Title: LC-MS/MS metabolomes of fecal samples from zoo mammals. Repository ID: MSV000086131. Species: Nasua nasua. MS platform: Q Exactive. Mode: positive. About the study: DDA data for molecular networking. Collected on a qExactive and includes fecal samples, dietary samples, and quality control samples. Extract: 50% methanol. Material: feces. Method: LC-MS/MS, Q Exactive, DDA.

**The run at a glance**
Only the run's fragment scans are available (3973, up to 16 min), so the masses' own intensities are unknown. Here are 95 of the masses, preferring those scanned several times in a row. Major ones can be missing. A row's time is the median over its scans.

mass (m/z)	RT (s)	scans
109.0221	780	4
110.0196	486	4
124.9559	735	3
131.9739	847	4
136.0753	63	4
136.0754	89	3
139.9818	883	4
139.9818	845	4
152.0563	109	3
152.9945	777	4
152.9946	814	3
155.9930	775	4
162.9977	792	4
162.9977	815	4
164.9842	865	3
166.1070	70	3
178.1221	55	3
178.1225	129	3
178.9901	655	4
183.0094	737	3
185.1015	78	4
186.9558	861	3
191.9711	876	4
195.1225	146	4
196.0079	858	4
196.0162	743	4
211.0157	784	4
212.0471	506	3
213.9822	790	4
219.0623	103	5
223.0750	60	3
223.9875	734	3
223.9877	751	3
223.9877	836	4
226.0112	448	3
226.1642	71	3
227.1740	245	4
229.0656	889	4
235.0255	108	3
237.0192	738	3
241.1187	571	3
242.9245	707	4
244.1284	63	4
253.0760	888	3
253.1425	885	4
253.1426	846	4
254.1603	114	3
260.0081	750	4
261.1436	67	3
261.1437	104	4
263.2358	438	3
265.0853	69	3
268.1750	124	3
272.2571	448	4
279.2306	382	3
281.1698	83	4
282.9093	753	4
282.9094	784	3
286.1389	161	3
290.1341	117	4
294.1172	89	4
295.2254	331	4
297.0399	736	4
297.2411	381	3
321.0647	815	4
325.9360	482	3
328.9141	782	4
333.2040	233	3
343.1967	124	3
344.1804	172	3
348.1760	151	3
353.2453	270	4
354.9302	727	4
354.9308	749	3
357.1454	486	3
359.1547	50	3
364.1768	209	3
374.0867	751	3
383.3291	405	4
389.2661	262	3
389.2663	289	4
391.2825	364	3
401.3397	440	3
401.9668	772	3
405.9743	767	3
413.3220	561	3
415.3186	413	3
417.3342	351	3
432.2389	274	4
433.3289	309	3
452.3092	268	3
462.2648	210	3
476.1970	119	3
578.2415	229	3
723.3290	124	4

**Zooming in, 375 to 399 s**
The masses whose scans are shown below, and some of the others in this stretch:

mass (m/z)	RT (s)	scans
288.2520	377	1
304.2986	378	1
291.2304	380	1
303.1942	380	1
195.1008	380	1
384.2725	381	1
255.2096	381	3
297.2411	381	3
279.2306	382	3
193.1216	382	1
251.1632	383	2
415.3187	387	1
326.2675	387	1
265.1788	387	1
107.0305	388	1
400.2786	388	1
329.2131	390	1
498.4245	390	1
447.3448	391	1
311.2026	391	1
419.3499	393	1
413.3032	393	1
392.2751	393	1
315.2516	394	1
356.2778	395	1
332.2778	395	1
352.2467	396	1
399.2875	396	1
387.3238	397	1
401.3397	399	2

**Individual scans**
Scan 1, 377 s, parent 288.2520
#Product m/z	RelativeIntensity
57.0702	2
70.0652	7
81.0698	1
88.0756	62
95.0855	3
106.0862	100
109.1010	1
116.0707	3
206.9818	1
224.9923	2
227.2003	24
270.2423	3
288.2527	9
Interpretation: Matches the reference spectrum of Lauryl diethanolamide. Formula C16H33NO3, ion [M+H]+, structure CCCCCCCCCCCC(=O)N(CCO)CCO. Chain isomers are possible.
Annotated peaks:
- 70.0652 C4H8N+
- 81.0698 C6H9+
- 88.0756 C4H10NO+
- 95.0855 C7H11+
- 106.0862 C4H12NO2+
- 109.1010 C8H13+
- 227.2003 C14H27O2+ (C2H7NO lost)
- 270.2423 C16H32NO2+ (H2O lost)
- 288.2527 C16H34NO3+ precursor

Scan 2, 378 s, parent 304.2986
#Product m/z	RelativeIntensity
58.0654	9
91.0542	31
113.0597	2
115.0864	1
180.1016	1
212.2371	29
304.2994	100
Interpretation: [M]+ of C21H38N: Benzododecinium, CCCCCCCCCCCC[N+](C)(C)Cc1ccccc1, or an isomer much like it. Confidence 0.95. Class: Benzene and substituted derivatives.
Annotated peaks:
- 58.0654 C3H8N+
- 91.0542 C7H7+
- 212.2371 C14H30N+ (C7H8 lost)
- 304.2994 C21H38N+ precursor
Structure candidates for C21H38N [M]+, most likely first:
- 0.48 Benzododecinium, CCCCCCCCCCCC[N+](C)(C)Cc1ccccc1
- 0.52 other

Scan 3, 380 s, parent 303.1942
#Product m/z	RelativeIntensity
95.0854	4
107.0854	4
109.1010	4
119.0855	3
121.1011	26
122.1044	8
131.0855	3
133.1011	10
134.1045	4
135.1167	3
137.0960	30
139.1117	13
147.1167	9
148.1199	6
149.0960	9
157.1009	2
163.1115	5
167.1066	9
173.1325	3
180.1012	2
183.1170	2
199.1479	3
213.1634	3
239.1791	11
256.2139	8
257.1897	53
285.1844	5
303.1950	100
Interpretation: Ion formula C19H27O3+; adduct and structure open. Confidence 1.00.
Annotated peaks:
- 95.0854 C7H11+
- 107.0854 C8H11+
- 109.1010 C8H13+
- 119.0855 C9H11+
- 121.1011 C9H13+
- 131.0855 C10H11+
- 133.1011 C10H13+
- 135.1167 C10H15+
- 137.0960 C9H13O+
- 139.1117 C9H15O+
- 147.1167 C11H15+
- 149.0960 C10H13O+
- 157.1009 C12H13+
- 163.1115 C11H15O+
- 167.1066 C10H15O2+
- 173.1325 C13H17+
- 183.1170 C14H15+
- 199.1479 C15H19+
- 213.1634 C16H21+ (C3H6O3 lost)
- 239.1791 C18H23+ (CH2O2 + H2O lost)
- 257.1897 C18H25O+ (CH2O2 lost)
- 285.1844 C19H25O2+ (H2O lost)
- 303.1950 C19H27O3+ precursor

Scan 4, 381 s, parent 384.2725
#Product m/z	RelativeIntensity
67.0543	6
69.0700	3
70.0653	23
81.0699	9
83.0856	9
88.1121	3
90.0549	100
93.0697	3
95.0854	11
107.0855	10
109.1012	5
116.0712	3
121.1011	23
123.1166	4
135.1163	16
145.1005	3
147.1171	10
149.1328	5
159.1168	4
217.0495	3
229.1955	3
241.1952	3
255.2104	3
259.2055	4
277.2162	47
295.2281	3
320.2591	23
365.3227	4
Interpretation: Ion C21H38NO5+, likely [M+H]+ of C21H37NO5; structure open. Confidence 0.81.
Annotated peaks:
- 67.0543 C5H7+
- 70.0653 C4H8N+
- 81.0699 C6H9+
- 83.0856 C6H11+
- 90.0549 C3H8NO2+
- 95.0854 C7H11+
- 107.0855 C8H11+
- 109.1012 C8H13+
- 121.1011 C9H13+
- 135.1163 C10H15+
- 147.1171 C11H15+
- 149.1328 C11H17+
- 159.1168 C12H15+
- 259.2055 C18H27O+
- 277.2162 C18H29O2+
- 320.2591 C20H34NO2+ (CH2O2 + H2O lost)

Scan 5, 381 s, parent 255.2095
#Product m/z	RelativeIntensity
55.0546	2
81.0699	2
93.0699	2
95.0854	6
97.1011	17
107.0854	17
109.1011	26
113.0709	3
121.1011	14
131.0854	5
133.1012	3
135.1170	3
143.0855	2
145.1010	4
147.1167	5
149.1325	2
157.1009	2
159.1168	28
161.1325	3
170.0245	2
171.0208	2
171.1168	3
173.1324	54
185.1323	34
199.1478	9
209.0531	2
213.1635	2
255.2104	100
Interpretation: Ion formula C19H27+; adduct and structure open. Confidence 1.00.
Annotated peaks:
- 55.0546 C4H7+
- 81.0699 C6H9+
- 93.0699 C7H9+
- 95.0854 C7H11+
- 97.1011 C7H13+
- 107.0854 C8H11+
- 109.1011 C8H13+
- 121.1011 C9H13+
- 131.0854 C10H11+
- 133.1012 C10H13+
- 135.1170 C10H15+
- 143.0855 C11H11+
- 145.1010 C11H13+
- 147.1167 C11H15+
- 149.1325 C11H17+
- 157.1009 C12H13+ (C7H14 lost)
- 159.1168 C12H15+ (C7H12 lost)
- 161.1325 C12H17+ (C7H10 lost)
- 171.1168 C13H15+ (C6H12 lost)
- 173.1324 C13H17+ (C6H10 lost)
- 185.1323 C14H17+ (C5H10 lost)
- 199.1478 C15H19+ (C4H8 lost)
- 255.2104 C19H27+ precursor

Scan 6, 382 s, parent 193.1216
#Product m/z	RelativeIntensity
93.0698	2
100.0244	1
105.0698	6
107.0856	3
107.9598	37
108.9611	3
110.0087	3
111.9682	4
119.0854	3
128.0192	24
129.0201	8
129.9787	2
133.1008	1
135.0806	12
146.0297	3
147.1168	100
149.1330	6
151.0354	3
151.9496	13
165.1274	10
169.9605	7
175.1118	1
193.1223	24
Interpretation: Ion formula C12H17O2+; adduct and structure open. Confidence 0.99.
Annotated peaks:
- 105.0698 C8H9+ (C4H8O2 lost)
- 135.0806 C9H11O+ (C3H6O lost)
- 147.1168 C11H15+ (CH2O2 lost)
- 149.1330 C11H17+ (CO2 lost)
- 165.1274 C11H17O+ (CO lost)
- 193.1223 C12H17O2+ precursor
Structure candidates for C12H16O2 [M+H]+, most likely first:
- 0.31 Senkyunolide A, CCCCC1OC(=O)C2=C1CCC=C2
- 0.05 2-methyl-8-oxatetracyclo[7.2.1.02,6.06,10]dodecan-7-one, CC12CCCC13C(=O)OC1CC2CC13
- 0.64 other

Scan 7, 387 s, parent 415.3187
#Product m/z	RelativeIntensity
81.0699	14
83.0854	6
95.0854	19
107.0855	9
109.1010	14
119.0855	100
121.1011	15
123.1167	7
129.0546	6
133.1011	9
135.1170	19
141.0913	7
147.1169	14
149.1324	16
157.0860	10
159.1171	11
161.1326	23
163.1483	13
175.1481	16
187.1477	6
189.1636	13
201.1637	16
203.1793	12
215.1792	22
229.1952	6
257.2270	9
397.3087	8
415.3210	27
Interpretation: Ion formula C27H43O3+; adduct and structure open. Confidence 1.00. Class: Steroids and steroid derivatives.
Annotated peaks:
- 81.0699 C6H9+
- 83.0854 C6H11+
- 95.0854 C7H11+
- 107.0855 C8H11+
- 109.1010 C8H13+
- 119.0855 C9H11+
- 121.1011 C9H13+
- 123.1167 C9H15+
- 129.0546 C6H9O3+
- 133.1011 C10H13+
- 135.1170 C10H15+
- 141.0913 C8H13O2+
- 147.1169 C11H15+
- 149.1324 C11H17+
- 157.0860 C8H13O3+
- 159.1171 C12H15+
- 161.1326 C12H17+
- 163.1483 C12H19+
- 175.1481 C13H19+
- 187.1477 C14H19+
- 189.1636 C14H21+
- 201.1637 C15H21+
- 203.1793 C15H23+
- 215.1792 C16H23+
- 229.1952 C17H25+
- 257.2270 C19H29+
- 397.3087 C27H41O2+ (H2O lost)
- 415.3210 C27H43O3+ precursor

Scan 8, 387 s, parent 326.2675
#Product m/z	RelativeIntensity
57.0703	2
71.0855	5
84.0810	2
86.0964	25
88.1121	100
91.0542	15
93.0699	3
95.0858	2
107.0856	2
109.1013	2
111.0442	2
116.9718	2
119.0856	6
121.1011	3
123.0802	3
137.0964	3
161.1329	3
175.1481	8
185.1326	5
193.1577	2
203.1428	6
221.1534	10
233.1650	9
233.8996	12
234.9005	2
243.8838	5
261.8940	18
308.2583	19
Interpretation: Ion formula C19H36NO3+; adduct and structure open. Confidence 0.96.
Annotated peaks:
- 71.0855 C5H11+
- 86.0964 C5H12N+
- 88.1121 C5H14N+
- 91.0542 C7H7+
- 119.0856 C9H11+
- 175.1481 C13H19+
- 308.2583 C19H34NO2+ (H2O lost)

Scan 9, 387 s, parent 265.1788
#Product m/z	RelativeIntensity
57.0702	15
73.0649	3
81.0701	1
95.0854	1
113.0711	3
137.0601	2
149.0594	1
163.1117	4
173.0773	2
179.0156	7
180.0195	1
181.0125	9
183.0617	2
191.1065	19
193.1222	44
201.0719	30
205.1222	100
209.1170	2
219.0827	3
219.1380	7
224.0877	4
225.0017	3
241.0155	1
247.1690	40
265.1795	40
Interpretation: Ion formula C16H25O3+; adduct and structure open. Confidence 0.99.
Annotated peaks:
- 57.0702 C4H9+
- 191.1065 C12H15O2+ (C4H10O lost)
- 193.1222 C12H17O2+ (C4H8O lost)
- 205.1222 C13H17O2+ (C3H8O lost)
- 219.1380 C14H19O2+ (C2H6O lost)
- 247.1690 C16H23O2+ (H2O lost)
- 265.1795 C16H25O3+ precursor

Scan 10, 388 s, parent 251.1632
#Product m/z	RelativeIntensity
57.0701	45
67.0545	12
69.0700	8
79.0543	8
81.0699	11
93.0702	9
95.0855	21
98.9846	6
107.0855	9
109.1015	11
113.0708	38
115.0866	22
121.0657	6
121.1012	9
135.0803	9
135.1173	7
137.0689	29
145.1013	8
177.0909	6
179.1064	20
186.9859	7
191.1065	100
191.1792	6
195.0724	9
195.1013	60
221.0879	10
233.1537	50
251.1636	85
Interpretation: Ion formula C15H23O3+; adduct and structure open. Confidence 0.99.
Annotated peaks:
- 57.0701 C4H9+
- 67.0545 C5H7+
- 69.0700 C5H9+
- 79.0543 C6H7+
- 81.0699 C6H9+
- 93.0702 C7H9+
- 95.0855 C7H11+
- 107.0855 C8H11+
- 109.1015 C8H13+
- 121.0657 C8H9O+
- 121.1012 C9H13+
- 135.0803 C9H11O+
- 135.1173 C10H15+
- 145.1013 C11H13+
- 177.0909 C11H13O2+ (C4H10O lost)
- 179.1064 C11H15O2+ (C4H8O lost)
- 191.1065 C12H15O2+ (C3H8O lost)
- 195.1013 C11H15O3+ (C4H8 lost)
- 233.1537 C15H21O2+ (H2O lost)
- 251.1636 C15H23O3+ precursor

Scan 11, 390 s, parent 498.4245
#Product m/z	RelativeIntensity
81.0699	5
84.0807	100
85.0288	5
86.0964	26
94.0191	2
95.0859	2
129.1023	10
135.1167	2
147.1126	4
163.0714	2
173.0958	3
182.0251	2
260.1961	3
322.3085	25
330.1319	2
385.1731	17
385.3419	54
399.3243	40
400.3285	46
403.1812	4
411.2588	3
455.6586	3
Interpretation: Ion formula probably C28H56N3O4+. Confidence 0.74.
Annotated peaks:
- 81.0699 C6H9+
- 84.0807 C5H10N+
- 85.0288 C4H5O2+
- 86.0964 C5H12N+
- 129.1023 C6H13N2O+
- 147.1126 C6H15N2O2+
- 385.3419 C22H45N2O3+

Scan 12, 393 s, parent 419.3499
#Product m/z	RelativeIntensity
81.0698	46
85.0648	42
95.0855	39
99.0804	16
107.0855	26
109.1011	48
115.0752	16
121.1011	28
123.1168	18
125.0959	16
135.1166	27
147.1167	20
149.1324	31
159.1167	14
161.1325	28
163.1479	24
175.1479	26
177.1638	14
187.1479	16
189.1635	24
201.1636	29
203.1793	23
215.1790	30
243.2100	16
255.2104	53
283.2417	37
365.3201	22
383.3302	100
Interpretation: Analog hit: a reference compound | CC(CCC(O)C(C)C(=O)O)C1CCC2C3C(O)CC4CC(O)CCC4(C)C3CCC12C | [M+H-H2O]+ | delta -13.9793 | +H2 -O. That gives C27H47O3+. The formula is firmer than the structure.
Annotated peaks:
- 95.0855 C7H11+
- 107.0855 C8H11+
- 109.1011 C8H13+
- 121.1011 C9H13+
- 123.1168 C9H15+
- 135.1166 C10H15+
- 147.1167 C11H15+
- 149.1324 C11H17+
- 159.1167 C12H15+
- 161.1325 C12H17+
- 163.1479 C12H19+
- 175.1479 C13H19+
- 177.1638 C13H21+
- 187.1479 C14H19+
- 189.1635 C14H21+
- 201.1636 C15H21+
- 203.1793 C15H23+
- 215.1790 C16H23+
- 243.2100 C18H27+
- 383.3302 C27H43O+ (2 H2O lost)

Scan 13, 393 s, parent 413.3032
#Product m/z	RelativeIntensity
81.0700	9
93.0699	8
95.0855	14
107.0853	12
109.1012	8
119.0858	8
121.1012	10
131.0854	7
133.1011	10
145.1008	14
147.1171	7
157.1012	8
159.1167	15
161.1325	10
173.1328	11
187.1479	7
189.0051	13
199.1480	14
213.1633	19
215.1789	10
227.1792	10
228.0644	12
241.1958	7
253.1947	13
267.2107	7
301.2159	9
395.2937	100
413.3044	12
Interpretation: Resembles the [M+H-2H2O]+ spectrum of trihydroxycholestanoic acid (CC(CCCC(C)C1CCC2C3C(O)CC4CC(O)CCC4(C)C3CC(O)C12C)C(=O)O, m/z 415.3207); the precursor differs by -H2. Ion formula C27H41O3+. The scaffold is a hypothesis.
Annotated peaks:
- 93.0699 C7H9+
- 95.0855 C7H11+
- 107.0853 C8H11+
- 109.1012 C8H13+
- 119.0858 C9H11+
- 121.1012 C9H13+
- 131.0854 C10H11+
- 133.1011 C10H13+
- 145.1008 C11H13+
- 147.1171 C11H15+
- 157.1012 C12H13+
- 159.1167 C12H15+
- 161.1325 C12H17+
- 173.1328 C13H17+
- 187.1479 C14H19+
- 199.1480 C15H19+
- 213.1633 C16H21+
- 215.1789 C16H23+
- 227.1792 C17H23+
- 241.1958 C18H25+
- 253.1947 C19H25+
- 301.2159 C20H29O2+
- 395.2937 C27H39O2+ (H2O lost)
- 413.3044 C27H41O3+ precursor

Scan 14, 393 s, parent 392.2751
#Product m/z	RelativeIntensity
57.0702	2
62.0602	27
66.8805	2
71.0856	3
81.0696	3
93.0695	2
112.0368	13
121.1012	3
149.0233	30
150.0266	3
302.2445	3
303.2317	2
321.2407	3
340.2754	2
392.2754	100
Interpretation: Ion C21H39NNaO4+, likely [M+Na]+ of C21H39NO4; structure open. Confidence 0.94.
Annotated peaks:
- 57.0702 C4H9+
- 62.0602 C2H8NO+
- 71.0856 C5H11+
- 81.0696 C6H9+
- 93.0695 C7H9+
- 112.0368 C3H7NNaO2+
- 121.1012 C9H13+
- 302.2445 C18H33NNaO+ (C3H6O3 lost)
- 303.2317 C20H31O2+
- 392.2754 C21H39NNaO4+ precursor

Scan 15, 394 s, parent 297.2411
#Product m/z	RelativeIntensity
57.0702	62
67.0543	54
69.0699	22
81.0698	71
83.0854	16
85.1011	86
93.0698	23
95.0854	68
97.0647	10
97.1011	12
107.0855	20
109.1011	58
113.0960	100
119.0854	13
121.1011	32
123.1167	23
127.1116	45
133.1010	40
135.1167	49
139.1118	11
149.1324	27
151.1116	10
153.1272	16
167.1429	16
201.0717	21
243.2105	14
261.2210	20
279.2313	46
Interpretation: Ion formula C18H33O3+; adduct and structure open. Confidence 1.00.
Annotated peaks:
- 57.0702 C4H9+
- 67.0543 C5H7+
- 69.0699 C5H9+
- 81.0698 C6H9+
- 83.0854 C6H11+
- 85.1011 C6H13+
- 93.0698 C7H9+
- 95.0854 C7H11+
- 97.0647 C6H9O+
- 97.1011 C7H13+
- 107.0855 C8H11+
- 109.1011 C8H13+
- 113.0960 C7H13O+
- 119.0854 C9H11+
- 121.1011 C9H13+
- 123.1167 C9H15+
- 127.1116 C8H15O+
- 133.1010 C10H13+
- 135.1167 C10H15+
- 139.1118 C9H15O+
- 149.1324 C11H17+
- 151.1116 C10H15O+
- 153.1272 C10H17O+
- 167.1429 C11H19O+
- 243.2105 C18H27+ (3 H2O lost)
- 261.2210 C18H29O+ (2 H2O lost)
- 279.2313 C18H31O2+ (H2O lost)

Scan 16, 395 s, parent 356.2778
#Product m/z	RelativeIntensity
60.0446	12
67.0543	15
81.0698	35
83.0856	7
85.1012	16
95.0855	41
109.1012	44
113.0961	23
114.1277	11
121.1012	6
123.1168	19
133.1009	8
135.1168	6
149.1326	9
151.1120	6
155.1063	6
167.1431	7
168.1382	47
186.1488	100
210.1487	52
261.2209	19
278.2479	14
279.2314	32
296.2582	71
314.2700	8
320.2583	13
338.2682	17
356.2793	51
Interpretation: Ion formula C20H38NO4+; adduct and structure open. Confidence 0.98.
Annotated peaks:
- 60.0446 C2H6NO+
- 67.0543 C5H7+
- 81.0698 C6H9+
- 83.0856 C6H11+
- 85.1012 C6H13+
- 95.0855 C7H11+
- 109.1012 C8H13+
- 113.0961 C7H13O+
- 114.1277 C7H16N+
- 121.1012 C9H13+
- 123.1168 C9H15+
- 133.1009 C10H13+
- 135.1168 C10H15+
- 149.1326 C11H17+
- 151.1120 C10H15O+
- 155.1063 C9H15O2+
- 167.1431 C11H19O+
- 168.1382 C10H18NO+
- 186.1488 C10H20NO2+
- 210.1487 C12H20NO2+
- 261.2209 C18H29O+
- 278.2479 C18H32NO+ (C2H6O3 lost)
- 279.2314 C18H31O2+ (C2H7NO2 lost)
- 296.2582 C18H34NO2+ (C2H4O2 lost)
- 314.2700 C18H36NO3+ (C2H2O lost)
- 320.2583 C20H34NO2+ (2 H2O lost)
- 338.2682 C20H36NO3+ (H2O lost)
- 356.2793 C20H38NO4+ precursor

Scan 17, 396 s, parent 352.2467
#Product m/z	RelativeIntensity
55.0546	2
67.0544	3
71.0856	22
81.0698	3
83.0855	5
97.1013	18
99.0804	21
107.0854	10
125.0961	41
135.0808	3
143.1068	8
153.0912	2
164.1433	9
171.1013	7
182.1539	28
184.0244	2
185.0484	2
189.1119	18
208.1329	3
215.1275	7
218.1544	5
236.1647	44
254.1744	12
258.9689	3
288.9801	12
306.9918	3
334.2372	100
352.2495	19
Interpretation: Ion formula C20H34NO4+; adduct and structure open. Confidence 0.99. Class: Fatty Acyls.
Annotated peaks:
- 71.0856 C5H11+
- 83.0855 C6H11+
- 97.1013 C7H13+
- 99.0804 C6H11O+
- 107.0854 C8H11+
- 125.0961 C8H13O+
- 143.1068 C8H15O2+
- 164.1433 C11H18N+
- 171.1013 C9H15O3+
- 182.1539 C11H20NO+
- 189.1119 C9H17O4+
- 215.1275 C11H19O4+
- 218.1544 C14H20NO+
- 236.1647 C14H22NO2+
- 254.1744 C14H24NO3+ (C6H10O lost)
- 334.2372 C20H32NO3+ (H2O lost)
- 352.2495 C20H34NO4+ precursor

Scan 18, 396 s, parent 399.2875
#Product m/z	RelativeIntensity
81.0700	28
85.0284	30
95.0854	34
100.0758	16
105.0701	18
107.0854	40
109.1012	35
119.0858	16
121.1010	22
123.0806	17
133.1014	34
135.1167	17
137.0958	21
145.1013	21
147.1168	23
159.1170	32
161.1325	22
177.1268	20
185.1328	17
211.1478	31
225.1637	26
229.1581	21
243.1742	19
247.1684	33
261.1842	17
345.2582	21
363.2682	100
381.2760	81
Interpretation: Ion formula C26H39O3+; adduct and structure open. Confidence 0.99.
Annotated peaks:
- 81.0700 C6H9+
- 85.0284 C4H5O2+
- 95.0854 C7H11+
- 105.0701 C8H9+
- 107.0854 C8H11+
- 109.1012 C8H13+
- 119.0858 C9H11+
- 121.1010 C9H13+
- 123.0806 C8H11O+
- 133.1014 C10H13+
- 135.1167 C10H15+
- 137.0958 C9H13O+
- 145.1013 C11H13+
- 147.1168 C11H15+
- 159.1170 C12H15+
- 161.1325 C12H17+
- 177.1268 C12H17O+
- 185.1328 C14H17+
- 211.1478 C16H19+
- 225.1637 C17H21+
- 229.1581 C16H21O+
- 243.1742 C17H23O+
- 247.1684 C16H23O2+
- 261.1842 C17H25O2+
- 345.2582 C26H33+ (3 H2O lost)
- 363.2682 C26H35O+ (2 H2O lost)

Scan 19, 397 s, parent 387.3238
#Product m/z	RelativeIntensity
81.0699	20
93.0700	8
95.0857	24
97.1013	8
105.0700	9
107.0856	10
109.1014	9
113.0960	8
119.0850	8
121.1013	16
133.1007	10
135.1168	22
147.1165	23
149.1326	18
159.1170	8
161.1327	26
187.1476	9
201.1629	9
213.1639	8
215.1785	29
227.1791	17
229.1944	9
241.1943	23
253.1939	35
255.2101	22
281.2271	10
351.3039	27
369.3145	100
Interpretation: Ion C26H43O2+, likely [M+H-2H2O]+ of C26H46O4; structure open. Confidence 0.85. Class: Steroids and steroid derivatives.
Annotated peaks:
- 81.0699 C6H9+
- 93.0700 C7H9+
- 95.0857 C7H11+
- 97.1013 C7H13+
- 105.0700 C8H9+
- 107.0856 C8H11+
- 109.1014 C8H13+
- 113.0960 C7H13O+
- 119.0850 C9H11+
- 121.1013 C9H13+
- 133.1007 C10H13+
- 135.1168 C10H15+
- 147.1165 C11H15+
- 149.1326 C11H17+
- 159.1170 C12H15+
- 161.1327 C12H17+
- 187.1476 C14H19+
- 201.1629 C15H21+
- 213.1639 C16H21+
- 215.1785 C16H23+
- 227.1791 C17H23+
- 229.1944 C17H25+
- 241.1943 C18H25+
- 255.2101 C19H27+
- 351.3039 C26H39+ (2 H2O lost)
- 369.3145 C26H41O+ (H2O lost)
Structure candidates, most likely first:
- 0.15 CCC(O)CCC(C)C1CCC2C3C(O)CC4CC(O)CCC4(C)C3CC(O)C12C as [M+H-2H2O]+
- 0.15 CC(CCC(C)(C)O)C1CCC2C3C(O)CC4CC(O)CCC4(C)C3CC(O)C12C as [M+H-2H2O]+
- 0.07 C=C(C)CCC(C)C1CCC2C3C(O)CC4CC(O)CCC4(C)C3CC(O)C12C as [M+H-H2O]+
- 0.63 other

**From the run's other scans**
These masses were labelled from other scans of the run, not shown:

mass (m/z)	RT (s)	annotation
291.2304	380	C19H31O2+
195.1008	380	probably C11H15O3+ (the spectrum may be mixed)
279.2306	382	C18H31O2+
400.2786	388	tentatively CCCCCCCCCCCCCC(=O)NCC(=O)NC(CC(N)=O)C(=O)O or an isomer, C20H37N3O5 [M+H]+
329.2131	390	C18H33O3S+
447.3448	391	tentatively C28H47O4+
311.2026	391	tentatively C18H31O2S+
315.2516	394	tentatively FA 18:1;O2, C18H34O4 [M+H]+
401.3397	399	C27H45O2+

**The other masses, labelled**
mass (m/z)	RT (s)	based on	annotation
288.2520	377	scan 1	putatively Lauryl diethanolamide or an isomer, C16H33NO3 [M+H]+, usually a lab contaminant
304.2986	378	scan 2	Benzododecinium or an isomer, C21H38N [M]+, usually a lab contaminant
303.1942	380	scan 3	C19H27O3+
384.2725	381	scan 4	probably C21H37NO5 [M+H]+
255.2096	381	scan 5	C19H27+
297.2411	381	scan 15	C18H33O3+
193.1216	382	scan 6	C12H17O2+
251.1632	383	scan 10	C15H23O3+
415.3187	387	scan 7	C27H43O3+
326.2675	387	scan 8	C19H36NO3+
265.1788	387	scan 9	C16H25O3+
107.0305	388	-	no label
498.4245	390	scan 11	tentatively C28H56N3O4+
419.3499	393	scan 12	C27H47O3+
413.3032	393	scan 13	C27H41O3+
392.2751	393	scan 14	probably C21H39NO4 [M+Na]+
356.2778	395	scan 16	C20H38NO4+
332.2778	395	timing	probably [M+NH4]+ of the molecule that gives 315.2516 (tentatively FA 18:1;O2)
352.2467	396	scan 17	C20H34NO4+
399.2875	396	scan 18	C26H39O3+
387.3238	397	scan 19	probably C26H46O4 [M+H-2H2O]+

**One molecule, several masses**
- At 394 s, 2 masses probably come from one molecule, tentatively FA 18:1;O2 (C18H34O4): 315.2516 [M+H]+ and 332.2778 [M+NH4]+.